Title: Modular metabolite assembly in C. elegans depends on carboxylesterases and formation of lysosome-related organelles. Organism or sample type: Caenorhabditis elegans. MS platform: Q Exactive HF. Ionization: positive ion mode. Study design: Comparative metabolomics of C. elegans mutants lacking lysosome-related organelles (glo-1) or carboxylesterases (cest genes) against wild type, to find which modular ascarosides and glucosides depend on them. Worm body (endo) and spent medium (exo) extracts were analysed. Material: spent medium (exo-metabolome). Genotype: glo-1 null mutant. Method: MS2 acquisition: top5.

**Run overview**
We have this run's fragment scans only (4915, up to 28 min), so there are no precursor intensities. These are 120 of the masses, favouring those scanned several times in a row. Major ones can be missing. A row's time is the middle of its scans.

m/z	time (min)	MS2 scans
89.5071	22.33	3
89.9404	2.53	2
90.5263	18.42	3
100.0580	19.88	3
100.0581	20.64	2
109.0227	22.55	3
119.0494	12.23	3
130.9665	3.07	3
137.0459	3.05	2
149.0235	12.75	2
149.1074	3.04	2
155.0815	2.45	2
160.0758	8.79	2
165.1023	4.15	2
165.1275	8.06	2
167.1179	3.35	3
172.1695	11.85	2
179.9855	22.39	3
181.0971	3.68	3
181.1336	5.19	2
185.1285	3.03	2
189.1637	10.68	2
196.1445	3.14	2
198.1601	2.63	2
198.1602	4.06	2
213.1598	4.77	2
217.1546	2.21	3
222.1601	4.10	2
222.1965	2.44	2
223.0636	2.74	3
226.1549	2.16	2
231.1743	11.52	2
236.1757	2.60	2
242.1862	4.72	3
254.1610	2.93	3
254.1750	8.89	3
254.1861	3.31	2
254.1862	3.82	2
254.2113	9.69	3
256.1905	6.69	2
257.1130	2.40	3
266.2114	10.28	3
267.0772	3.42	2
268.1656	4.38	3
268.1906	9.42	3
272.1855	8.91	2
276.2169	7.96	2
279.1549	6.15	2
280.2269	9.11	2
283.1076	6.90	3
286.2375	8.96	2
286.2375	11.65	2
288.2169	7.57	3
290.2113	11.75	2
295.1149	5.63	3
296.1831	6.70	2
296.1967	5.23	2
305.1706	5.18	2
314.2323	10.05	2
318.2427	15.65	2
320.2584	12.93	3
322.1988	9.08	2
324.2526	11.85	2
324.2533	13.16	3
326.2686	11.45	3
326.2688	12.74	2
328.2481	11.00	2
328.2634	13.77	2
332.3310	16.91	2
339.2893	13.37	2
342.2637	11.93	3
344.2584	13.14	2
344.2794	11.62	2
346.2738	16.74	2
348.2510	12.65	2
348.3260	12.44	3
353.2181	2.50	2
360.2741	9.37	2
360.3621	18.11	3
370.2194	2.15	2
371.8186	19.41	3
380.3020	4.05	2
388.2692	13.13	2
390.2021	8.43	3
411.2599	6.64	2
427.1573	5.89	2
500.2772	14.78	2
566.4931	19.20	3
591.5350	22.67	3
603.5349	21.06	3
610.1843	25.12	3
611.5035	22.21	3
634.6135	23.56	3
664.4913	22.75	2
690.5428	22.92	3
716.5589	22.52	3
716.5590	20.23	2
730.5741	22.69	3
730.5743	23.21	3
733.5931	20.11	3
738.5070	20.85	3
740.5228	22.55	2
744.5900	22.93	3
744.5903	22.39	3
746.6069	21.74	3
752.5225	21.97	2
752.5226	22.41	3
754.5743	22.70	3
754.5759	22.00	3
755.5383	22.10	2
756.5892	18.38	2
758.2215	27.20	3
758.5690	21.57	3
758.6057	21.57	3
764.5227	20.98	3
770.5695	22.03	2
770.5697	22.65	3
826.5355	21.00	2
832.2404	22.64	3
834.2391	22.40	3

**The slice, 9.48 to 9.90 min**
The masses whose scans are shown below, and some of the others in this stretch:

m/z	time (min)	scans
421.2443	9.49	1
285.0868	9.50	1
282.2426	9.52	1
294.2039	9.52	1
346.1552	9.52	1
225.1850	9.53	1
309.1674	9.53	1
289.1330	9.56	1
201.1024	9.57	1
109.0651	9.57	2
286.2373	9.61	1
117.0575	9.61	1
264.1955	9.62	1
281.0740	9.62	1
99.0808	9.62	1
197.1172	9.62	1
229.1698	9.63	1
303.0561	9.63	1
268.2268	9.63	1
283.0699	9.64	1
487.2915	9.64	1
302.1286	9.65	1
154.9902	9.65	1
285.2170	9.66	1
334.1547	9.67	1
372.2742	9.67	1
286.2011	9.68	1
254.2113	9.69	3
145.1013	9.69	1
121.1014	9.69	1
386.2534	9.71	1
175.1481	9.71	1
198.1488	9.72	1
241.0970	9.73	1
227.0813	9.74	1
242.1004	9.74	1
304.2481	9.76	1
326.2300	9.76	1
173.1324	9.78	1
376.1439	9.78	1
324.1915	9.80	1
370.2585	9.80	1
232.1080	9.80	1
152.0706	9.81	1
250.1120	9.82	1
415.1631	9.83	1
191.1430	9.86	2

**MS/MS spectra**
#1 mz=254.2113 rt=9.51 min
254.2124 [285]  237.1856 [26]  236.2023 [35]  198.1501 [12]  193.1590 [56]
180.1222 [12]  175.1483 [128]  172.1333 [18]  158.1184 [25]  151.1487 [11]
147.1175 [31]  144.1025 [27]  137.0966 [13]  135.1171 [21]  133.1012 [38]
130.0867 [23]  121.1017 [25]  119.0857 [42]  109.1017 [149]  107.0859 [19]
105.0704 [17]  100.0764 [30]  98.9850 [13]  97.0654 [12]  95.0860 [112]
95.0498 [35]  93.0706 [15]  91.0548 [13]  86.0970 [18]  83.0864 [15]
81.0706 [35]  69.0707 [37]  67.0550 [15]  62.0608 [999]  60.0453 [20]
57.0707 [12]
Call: [M+H]+ of NAE 13:2, C15H27NO2 (rule-based lipid annotation).
Fragment ions: 62.0608 C2H8NO+ (C13H20O lost) | 95.0860 C7H11+ (C8H17NO2 lost) | 109.1017 C8H13+ (C7H15NO2 lost) | 119.0857 C9H11+ | 175.1483 C13H19+ | 193.1590 C13H21O+ (C2H7NO lost) | 254.2124 C15H28NO2+ (precursor)

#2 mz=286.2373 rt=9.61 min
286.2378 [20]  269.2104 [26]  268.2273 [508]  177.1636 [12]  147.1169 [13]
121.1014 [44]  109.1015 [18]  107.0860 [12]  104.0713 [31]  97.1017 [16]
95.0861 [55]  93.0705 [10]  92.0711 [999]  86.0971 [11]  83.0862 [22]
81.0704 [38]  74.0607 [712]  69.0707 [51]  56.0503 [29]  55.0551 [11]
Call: C16H32NO3+; most likely C16H31NO3 as [M+H]+. No structure assigned. (p = 0.84).
Fragment ions: 69.0707 C5H9+ | 74.0607 C3H8NO+ | 92.0711 C3H10NO2+ (C13H22O lost) | 95.0861 C7H11+ (C9H21NO3 lost) | 121.1014 C9H13+ | 268.2273 C16H30NO2+ (H2O lost) | 286.2378 C16H32NO3+ (precursor)

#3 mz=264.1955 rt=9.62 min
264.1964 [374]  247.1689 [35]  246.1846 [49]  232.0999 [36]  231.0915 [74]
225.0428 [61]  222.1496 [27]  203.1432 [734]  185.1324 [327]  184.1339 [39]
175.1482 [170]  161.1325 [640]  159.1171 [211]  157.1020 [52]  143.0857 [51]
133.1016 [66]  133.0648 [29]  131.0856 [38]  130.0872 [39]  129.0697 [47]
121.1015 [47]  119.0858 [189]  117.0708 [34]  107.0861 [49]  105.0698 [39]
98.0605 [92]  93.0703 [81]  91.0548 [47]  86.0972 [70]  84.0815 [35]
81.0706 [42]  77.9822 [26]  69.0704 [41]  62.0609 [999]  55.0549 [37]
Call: Fragments are those of a N-acylethanolamine. Mass fits NAE 14:4, C16H25NO2, as [M+H]+. Double-bond position and branching are not determined.
Fragment ions: 62.0609 C2H8NO+ | 69.0704 C5H9+ (C11H17NO2 lost) | 81.0706 C6H9+ (C10H17NO2 lost) | 91.0548 C7H7+ (C9H19NO2 lost) | 93.0703 C7H9+ (C9H17NO2 lost) | 98.0605 C5H8NO+ (C11H18O lost) | 107.0861 C8H11+ (C8H15NO2 lost) | 119.0858 C9H11+ (C7H15NO2 lost) | 121.1015 C9H13+ (C7H13NO2 lost) | 129.0697 C10H9+ | 133.1016 C10H13+ (C6H13NO2 lost) | 143.0857 C11H11+ | 159.1171 C12H15+ (C4H11NO2 lost) | 161.1325 C12H17+ (C4H9NO2 lost) | 175.1482 C13H19+ (C3H7NO2 lost) | 185.1324 C14H17+ | 203.1432 C14H19O+ (C2H7NO lost) | 264.1964 C16H26NO2+ (precursor)

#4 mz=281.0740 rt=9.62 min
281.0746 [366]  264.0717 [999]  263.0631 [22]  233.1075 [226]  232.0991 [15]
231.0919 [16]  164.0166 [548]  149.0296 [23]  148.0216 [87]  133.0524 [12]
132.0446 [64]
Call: C16H13N2OS+; most likely C16H12N2OS as [M+H]+. No structure assigned. (p = 0.98).
Fragment ions: 132.0446 C8H6NO+ (C8H7NS lost) | 148.0216 C8H6NS+ (C8H7NO lost) | 164.0166 C8H6NOS+ (C8H7N lost) | 233.1075 C16H13N2+ (OS lost) | 264.0717 C16H12N2S+• | 281.0746 C16H13N2OS+ (precursor)
Chance of each structure for C16H12N2OS [M+H]+: 3-(1H-indol-3-ylsulfinyl)-1H-indole, O=S(c1c[nH]c2ccccc12)c1c[nH]c2ccccc12, p=24% | 2-(1H-indol-2-ylsulfinyl)-1H-indole, O=S(c1cc2ccccc2[nH]1)c1cc2ccccc2[nH]1, p=10% | something else, p=66%

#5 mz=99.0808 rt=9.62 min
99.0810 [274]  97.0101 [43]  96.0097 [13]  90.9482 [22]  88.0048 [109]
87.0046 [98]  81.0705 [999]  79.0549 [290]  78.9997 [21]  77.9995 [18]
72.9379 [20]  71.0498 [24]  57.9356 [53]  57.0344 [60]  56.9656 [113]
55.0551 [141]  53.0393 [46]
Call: Composition C6H11O+; not identified further. May be an in-source fragment. (p = 0.99).
Fragment ions: 53.0393 C4H5+ (C2H6O lost) | 55.0551 C4H7+ (C2H4O lost) | 57.0344 C3H5O+ (C3H6 lost) | 81.0705 C6H9+ (H2O lost) | 99.0810 C6H11O+ (precursor)

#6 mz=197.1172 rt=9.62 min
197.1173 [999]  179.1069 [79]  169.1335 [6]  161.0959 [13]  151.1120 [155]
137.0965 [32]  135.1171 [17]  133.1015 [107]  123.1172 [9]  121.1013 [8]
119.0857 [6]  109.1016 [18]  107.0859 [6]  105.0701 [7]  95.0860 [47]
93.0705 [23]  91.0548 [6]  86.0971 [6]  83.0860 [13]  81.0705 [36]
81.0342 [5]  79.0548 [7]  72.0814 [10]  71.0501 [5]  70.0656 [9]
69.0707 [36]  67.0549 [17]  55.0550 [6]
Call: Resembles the [M+H-H2O]+ spectrum of Sebacic acid (O=C(O)CCCCCCCCC(=O)O, m/z 185.1172); the precursor differs by +C. Ion formula C11H17O3+. The formula is firmer than the structure.
Fragment ions: 67.0549 C5H7+ (C6H10O3 lost) | 69.0707 C5H9+ (C6H8O3 lost) | 79.0548 C6H7+ (C5H10O3 lost) | 81.0705 C6H9+ (C5H8O3 lost) | 91.0548 C7H7+ (C4H10O3 lost) | 93.0705 C7H9+ (C4H8O3 lost) | 95.0860 C7H11+ (C4H6O3 lost) | 105.0701 C8H9+ (C3H8O3 lost) | 107.0859 C8H11+ (C3H6O3 lost) | 109.1016 C8H13+ (C3H4O3 lost) | 119.0857 C9H11+ (C2H6O3 lost) | 121.1013 C9H13+ (C2H4O3 lost) | 123.1172 C9H15+ (C2H2O3 lost) | 133.1015 C10H13+ (CH2O2 + H2O lost) | 151.1120 C10H15O+ (CH2O2 lost) | 161.0959 C11H13O+ (2 H2O lost) | 179.1069 C11H15O2+ (H2O lost) | 197.1173 C11H17O3+ (precursor)

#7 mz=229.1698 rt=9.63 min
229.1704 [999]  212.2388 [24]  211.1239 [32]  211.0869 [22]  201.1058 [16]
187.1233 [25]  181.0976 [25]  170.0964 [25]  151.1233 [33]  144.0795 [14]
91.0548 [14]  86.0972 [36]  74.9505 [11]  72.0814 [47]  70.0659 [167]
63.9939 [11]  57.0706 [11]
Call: Composition C15H21N2+; not identified further. (p = 0.96).
Fragment ions: 57.0706 C4H9+ (C11H12N2 lost) | 70.0659 C4H8N+ (C11H13N lost) | 72.0814 C4H10N+ (C11H11N lost) | 86.0972 C5H12N+ (C10H9N lost) | 91.0548 C7H7+ (C8H14N2 lost) | 151.1233 C9H15N2+ (C6H6 lost) | 170.0964 C12H12N+ (C3H9N lost) | 187.1233 C12H15N2+ (C3H6 lost) | 229.1704 C15H21N2+ (precursor)

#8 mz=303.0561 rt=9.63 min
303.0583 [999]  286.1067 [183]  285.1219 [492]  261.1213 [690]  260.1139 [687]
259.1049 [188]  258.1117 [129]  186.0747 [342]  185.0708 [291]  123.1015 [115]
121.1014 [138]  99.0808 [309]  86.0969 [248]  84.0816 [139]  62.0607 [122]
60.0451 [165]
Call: Elutes with scan 4, and together they fit one molecule, C16H12N2OS, as [M+H]+ there and [M+Na]+ here. That would make the ion C16H12N2NaOS+.

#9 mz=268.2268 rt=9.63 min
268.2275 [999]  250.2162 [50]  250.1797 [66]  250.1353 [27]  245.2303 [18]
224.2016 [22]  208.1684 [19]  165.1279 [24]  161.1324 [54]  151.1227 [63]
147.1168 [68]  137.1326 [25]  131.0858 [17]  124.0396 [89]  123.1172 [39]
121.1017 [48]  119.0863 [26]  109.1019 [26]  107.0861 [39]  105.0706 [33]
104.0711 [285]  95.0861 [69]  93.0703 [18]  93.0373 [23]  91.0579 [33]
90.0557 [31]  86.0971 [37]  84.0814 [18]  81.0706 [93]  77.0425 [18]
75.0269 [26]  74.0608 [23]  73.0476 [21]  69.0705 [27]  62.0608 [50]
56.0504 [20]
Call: Composition C16H30NO2+; not identified further. (p = 0.95).
Fragment ions: 56.0504 C3H6N+ | 62.0608 C2H8NO+ | 69.0705 C5H9+ (C11H21NO2 lost) | 74.0608 C3H8NO+ (C13H22O lost) | 81.0706 C6H9+ (C10H21NO2 lost) | 84.0814 C5H10N+ (C11H20O2 lost) | 86.0971 C5H12N+ (C11H18O2 lost) | 90.0557 C3H8NO2+ (C13H22 lost) | 93.0703 C7H9+ (C9H21NO2 lost) | 95.0861 C7H11+ (C9H19NO2 lost) | 104.0711 C4H10NO2+ (C12H20 lost) | 105.0706 C8H9+ | 107.0861 C8H11+ (C8H19NO2 lost) | 109.1019 C8H13+ (C8H17NO2 lost) | 119.0863 C9H11+ | 121.1017 C9H13+ (C7H17NO2 lost) | 123.1172 C9H15+ (C7H15NO2 lost) | 131.0858 C10H11+ | 137.1326 C10H17+ (C6H13NO2 lost) | 147.1168 C11H15+ | 165.1279 C11H17O+ (C5H13NO lost) | 224.2016 C14H26NO+ (C2H4O lost) | 268.2275 C16H30NO2+ (precursor)

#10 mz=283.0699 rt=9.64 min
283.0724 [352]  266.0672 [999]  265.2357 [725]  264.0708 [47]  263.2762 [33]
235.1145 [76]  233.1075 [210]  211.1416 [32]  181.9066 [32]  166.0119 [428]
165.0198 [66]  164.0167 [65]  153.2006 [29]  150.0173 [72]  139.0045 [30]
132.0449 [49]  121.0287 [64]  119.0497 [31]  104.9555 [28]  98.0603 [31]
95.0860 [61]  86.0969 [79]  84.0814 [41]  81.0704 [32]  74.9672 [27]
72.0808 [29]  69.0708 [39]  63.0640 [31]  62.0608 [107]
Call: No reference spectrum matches. No confident formula. Small ions: 86.0969 C5H12N+.

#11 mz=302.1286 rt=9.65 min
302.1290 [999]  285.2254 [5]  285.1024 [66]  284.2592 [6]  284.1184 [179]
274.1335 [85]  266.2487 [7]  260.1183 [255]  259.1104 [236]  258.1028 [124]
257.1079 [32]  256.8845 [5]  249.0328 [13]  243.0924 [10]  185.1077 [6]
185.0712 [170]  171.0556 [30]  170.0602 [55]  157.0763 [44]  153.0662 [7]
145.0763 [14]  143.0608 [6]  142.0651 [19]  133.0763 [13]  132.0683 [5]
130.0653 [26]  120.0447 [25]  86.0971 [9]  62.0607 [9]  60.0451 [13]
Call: Composition C19H16N3O+; not identified further.

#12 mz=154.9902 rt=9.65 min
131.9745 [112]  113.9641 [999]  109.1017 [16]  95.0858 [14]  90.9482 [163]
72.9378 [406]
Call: Reads as inorganic or metal-containing ion. (p = 0.80)

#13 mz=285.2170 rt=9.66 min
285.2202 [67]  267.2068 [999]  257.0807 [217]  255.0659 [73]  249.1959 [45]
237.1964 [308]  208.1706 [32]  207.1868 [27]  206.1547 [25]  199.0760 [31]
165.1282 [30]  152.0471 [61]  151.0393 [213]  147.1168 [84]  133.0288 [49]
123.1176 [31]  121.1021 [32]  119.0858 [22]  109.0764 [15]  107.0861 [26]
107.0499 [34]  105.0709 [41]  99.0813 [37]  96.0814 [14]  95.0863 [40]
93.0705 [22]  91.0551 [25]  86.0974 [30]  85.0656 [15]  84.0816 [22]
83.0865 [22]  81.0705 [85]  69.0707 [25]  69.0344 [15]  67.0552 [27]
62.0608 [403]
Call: C15H29N2O3+; most likely C15H28N2O3 as [M+H]+. No structure assigned.

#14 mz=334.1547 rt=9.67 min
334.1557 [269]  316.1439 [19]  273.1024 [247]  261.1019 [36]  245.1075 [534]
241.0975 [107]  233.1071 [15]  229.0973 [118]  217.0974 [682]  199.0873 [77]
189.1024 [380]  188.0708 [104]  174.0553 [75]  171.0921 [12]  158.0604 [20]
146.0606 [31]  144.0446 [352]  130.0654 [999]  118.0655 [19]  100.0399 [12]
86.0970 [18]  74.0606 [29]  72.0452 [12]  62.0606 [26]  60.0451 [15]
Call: C20H20N3O2+; most likely C20H19N3O2 as [M+H]+. No structure assigned. (p = 0.97). Likely class: Indoles and derivatives.
Fragment ions: 130.0654 C9H8N+ | 144.0446 C9H6NO+ (C11H14N2O lost) | 174.0553 C10H8NO2+ (C10H12N2 lost) | 188.0708 C11H10NO2+ (C9H10N2 lost) | 189.1024 C11H13N2O+ (C9H7NO lost) | 199.0873 C12H11N2O+ (C8H9NO lost) | 217.0974 C12H13N2O2+ (C8H7N lost) | 229.0973 C13H13N2O2+ (C7H7N lost) | 241.0975 C14H13N2O2+ (C6H7N lost) | 245.1075 C17H13N2+ (C3H7NO2 lost) | 334.1557 C20H20N3O2+ (precursor)

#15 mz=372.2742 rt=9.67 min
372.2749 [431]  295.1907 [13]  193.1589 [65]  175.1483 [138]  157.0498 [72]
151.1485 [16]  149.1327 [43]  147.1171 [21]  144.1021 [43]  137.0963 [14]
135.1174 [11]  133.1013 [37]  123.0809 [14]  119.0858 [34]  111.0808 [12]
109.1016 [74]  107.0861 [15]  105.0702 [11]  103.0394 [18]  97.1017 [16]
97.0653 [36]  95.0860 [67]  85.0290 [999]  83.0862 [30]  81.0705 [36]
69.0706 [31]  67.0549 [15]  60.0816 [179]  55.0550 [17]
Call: Fragments are those of a acylcarnitine. Mass fits CAR 13:1;O, C20H37NO5, as [M+H]+.
Fragment ions: 60.0816 C3H10N+ | 85.0290 C4H5O2+ | 95.0860 C7H11+ | 109.1016 C8H13+ | 144.1021 C7H14NO2+ | 149.1327 C11H17+ | 157.0498 C7H9O4+ | 175.1483 C13H19+ | 193.1589 C13H21O+ (C7H17NO4 lost) | 372.2749 C20H38NO5+ (precursor)

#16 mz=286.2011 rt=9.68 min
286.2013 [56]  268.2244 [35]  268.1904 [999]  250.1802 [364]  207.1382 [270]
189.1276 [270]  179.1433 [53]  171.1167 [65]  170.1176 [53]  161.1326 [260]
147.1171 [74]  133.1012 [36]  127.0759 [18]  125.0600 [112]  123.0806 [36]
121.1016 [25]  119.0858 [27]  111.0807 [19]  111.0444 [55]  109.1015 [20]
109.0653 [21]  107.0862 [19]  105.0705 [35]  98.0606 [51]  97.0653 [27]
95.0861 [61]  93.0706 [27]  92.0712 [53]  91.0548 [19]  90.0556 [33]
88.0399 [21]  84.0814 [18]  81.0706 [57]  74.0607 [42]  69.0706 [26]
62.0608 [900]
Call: Composition C15H28NO4+; not identified further. (p = 1.00).
Fragment ions: 62.0608 C2H8NO+ | 74.0607 C3H8NO+ | 81.0706 C6H9+ | 92.0712 C3H10NO2+ (C12H18O2 lost) | 95.0861 C7H11+ (C8H17NO4 lost) | 98.0606 C5H8NO+ (C10H20O3 lost) | 111.0444 C6H7O2+ (C9H21NO2 lost) | 125.0600 C7H9O2+ (C8H19NO2 lost) | 147.1171 C11H15+ | 161.1326 C12H17+ | 170.1176 C9H16NO2+ (C6H12O2 lost) | 171.1167 C13H15+ | 179.1433 C12H19O+ (C3H9NO3 lost) | 189.1276 C13H17O+ | 207.1382 C13H19O2+ | 286.2013 C15H28NO4+ (precursor)

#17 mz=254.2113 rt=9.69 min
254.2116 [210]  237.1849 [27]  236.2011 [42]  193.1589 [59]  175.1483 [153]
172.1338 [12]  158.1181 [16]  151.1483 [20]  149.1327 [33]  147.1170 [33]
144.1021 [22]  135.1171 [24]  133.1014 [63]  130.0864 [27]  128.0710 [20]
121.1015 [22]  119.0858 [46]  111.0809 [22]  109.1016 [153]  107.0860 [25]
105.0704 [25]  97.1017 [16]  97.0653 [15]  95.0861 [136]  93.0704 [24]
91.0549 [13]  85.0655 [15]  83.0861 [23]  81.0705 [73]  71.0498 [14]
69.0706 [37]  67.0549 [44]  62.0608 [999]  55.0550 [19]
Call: Fragments are those of a N-acylethanolamine. Mass fits NAE 13:2, C15H27NO2, as [M+H]+. Double-bond position and branching are not determined.
Fragment ions: 62.0608 C2H8NO+ (C13H20O lost) | 67.0549 C5H7+ (C10H21NO2 lost) | 81.0705 C6H9+ (C9H19NO2 lost) | 95.0861 C7H11+ (C8H17NO2 lost) | 109.1016 C8H13+ (C7H15NO2 lost) | 119.0858 C9H11+ | 133.1014 C10H13+ | 175.1483 C13H19+ | 193.1589 C13H21O+ (C2H7NO lost) | 236.2011 C15H26NO+ (H2O lost) | 254.2116 C15H28NO2+ (precursor)

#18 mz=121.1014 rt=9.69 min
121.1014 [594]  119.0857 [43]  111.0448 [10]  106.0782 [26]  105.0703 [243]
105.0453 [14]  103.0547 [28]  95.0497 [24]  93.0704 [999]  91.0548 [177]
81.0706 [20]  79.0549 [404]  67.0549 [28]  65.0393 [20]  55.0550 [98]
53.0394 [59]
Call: Composition C9H13+; not identified further. (p = 1.00).
Fragment ions: 53.0394 C4H5+ (C5H8 lost) | 55.0550 C4H7+ (C5H6 lost) | 79.0549 C6H7+ (C3H6 lost) | 91.0548 C7H7+ (C2H6 lost) | 93.0704 C7H9+ (C2H4 lost) | 105.0703 C8H9+ (CH4 lost) | 121.1014 C9H13+ (precursor)

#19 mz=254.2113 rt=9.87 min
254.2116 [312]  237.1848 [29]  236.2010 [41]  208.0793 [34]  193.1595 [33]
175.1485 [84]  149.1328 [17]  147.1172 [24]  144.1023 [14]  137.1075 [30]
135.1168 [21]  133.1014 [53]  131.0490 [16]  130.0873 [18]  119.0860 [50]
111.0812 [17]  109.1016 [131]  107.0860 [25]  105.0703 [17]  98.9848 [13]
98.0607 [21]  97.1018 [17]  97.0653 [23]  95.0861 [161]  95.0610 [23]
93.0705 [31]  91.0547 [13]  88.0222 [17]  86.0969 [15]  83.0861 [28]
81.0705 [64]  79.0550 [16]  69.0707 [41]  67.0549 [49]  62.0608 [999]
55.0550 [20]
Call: Fragments are those of a N-acylethanolamine. Mass fits NAE 13:2, C15H27NO2, as [M+H]+. The chain is known only by its carbons and double bonds.
Fragment ions: 62.0608 C2H8NO+ (C13H20O lost) | 67.0549 C5H7+ (C10H21NO2 lost) | 69.0707 C5H9+ (C10H19NO2 lost) | 81.0705 C6H9+ (C9H19NO2 lost) | 95.0861 C7H11+ (C8H17NO2 lost) | 109.1016 C8H13+ (C7H15NO2 lost) | 119.0860 C9H11+ | 133.1014 C10H13+ | 175.1485 C13H19+ | 236.2010 C15H26NO+ (H2O lost) | 254.2116 C15H28NO2+ (precursor)

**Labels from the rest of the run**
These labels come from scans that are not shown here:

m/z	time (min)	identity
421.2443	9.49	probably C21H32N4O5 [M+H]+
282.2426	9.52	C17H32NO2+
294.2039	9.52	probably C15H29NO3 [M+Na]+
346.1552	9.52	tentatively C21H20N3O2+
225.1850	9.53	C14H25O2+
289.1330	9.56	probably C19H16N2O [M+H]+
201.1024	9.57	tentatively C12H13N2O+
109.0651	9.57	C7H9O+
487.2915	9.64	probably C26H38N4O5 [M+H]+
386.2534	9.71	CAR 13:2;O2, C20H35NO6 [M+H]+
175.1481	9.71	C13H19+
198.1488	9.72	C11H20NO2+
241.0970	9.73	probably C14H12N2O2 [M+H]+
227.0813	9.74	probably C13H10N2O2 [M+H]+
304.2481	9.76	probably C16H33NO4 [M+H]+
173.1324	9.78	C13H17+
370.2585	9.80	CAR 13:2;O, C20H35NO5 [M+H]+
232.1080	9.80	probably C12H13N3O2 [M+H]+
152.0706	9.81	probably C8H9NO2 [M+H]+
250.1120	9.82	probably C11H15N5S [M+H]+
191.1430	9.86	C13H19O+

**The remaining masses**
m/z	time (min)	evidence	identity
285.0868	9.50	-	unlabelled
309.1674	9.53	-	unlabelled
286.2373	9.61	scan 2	probably C16H31NO3 [M+H]+
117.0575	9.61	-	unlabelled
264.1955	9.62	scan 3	NAE 14:4, C16H25NO2 [M+H]+
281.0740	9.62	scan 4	probably C16H12N2OS [M+H]+
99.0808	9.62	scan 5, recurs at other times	C6H11O+ (perhaps background, or a peak's tail)
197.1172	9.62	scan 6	C11H17O3+
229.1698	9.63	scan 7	C15H21N2+
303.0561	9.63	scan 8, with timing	probably [M+Na]+ of the molecule that gives 281.0740 (C16H12N2OS)
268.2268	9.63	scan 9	C16H30NO2+
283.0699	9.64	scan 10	unlabelled
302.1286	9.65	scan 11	probably C19H16N3O+
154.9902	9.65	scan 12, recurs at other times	probably an inorganic or metal-containing ion (perhaps background, or a peak's tail)
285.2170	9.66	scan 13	probably C15H28N2O3 [M+H]+
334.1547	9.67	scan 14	probably C20H19N3O2 [M+H]+
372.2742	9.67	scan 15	CAR 13:1;O, C20H37NO5 [M+H]+
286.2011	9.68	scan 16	C15H28NO4+
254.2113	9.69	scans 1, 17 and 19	NAE 13:2, C15H27NO2 [M+H]+
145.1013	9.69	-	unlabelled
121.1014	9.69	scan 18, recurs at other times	C9H13+ (perhaps background, or a peak's tail)
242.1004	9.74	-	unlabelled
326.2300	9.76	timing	probably [M+Na]+ of the molecule that gives 304.2481 (C16H33NO4)
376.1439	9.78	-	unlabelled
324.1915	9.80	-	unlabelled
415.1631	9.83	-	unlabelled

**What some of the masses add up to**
- At 9.62 min, 2 masses probably come from one molecule, C16H12N2OS: 281.0740 [M+H]+ and 303.0561 [M+Na]+.
- At 9.76 min, 2 masses probably come from one molecule, C16H33NO4: 304.2481 [M+H]+ and 326.2300 [M+Na]+.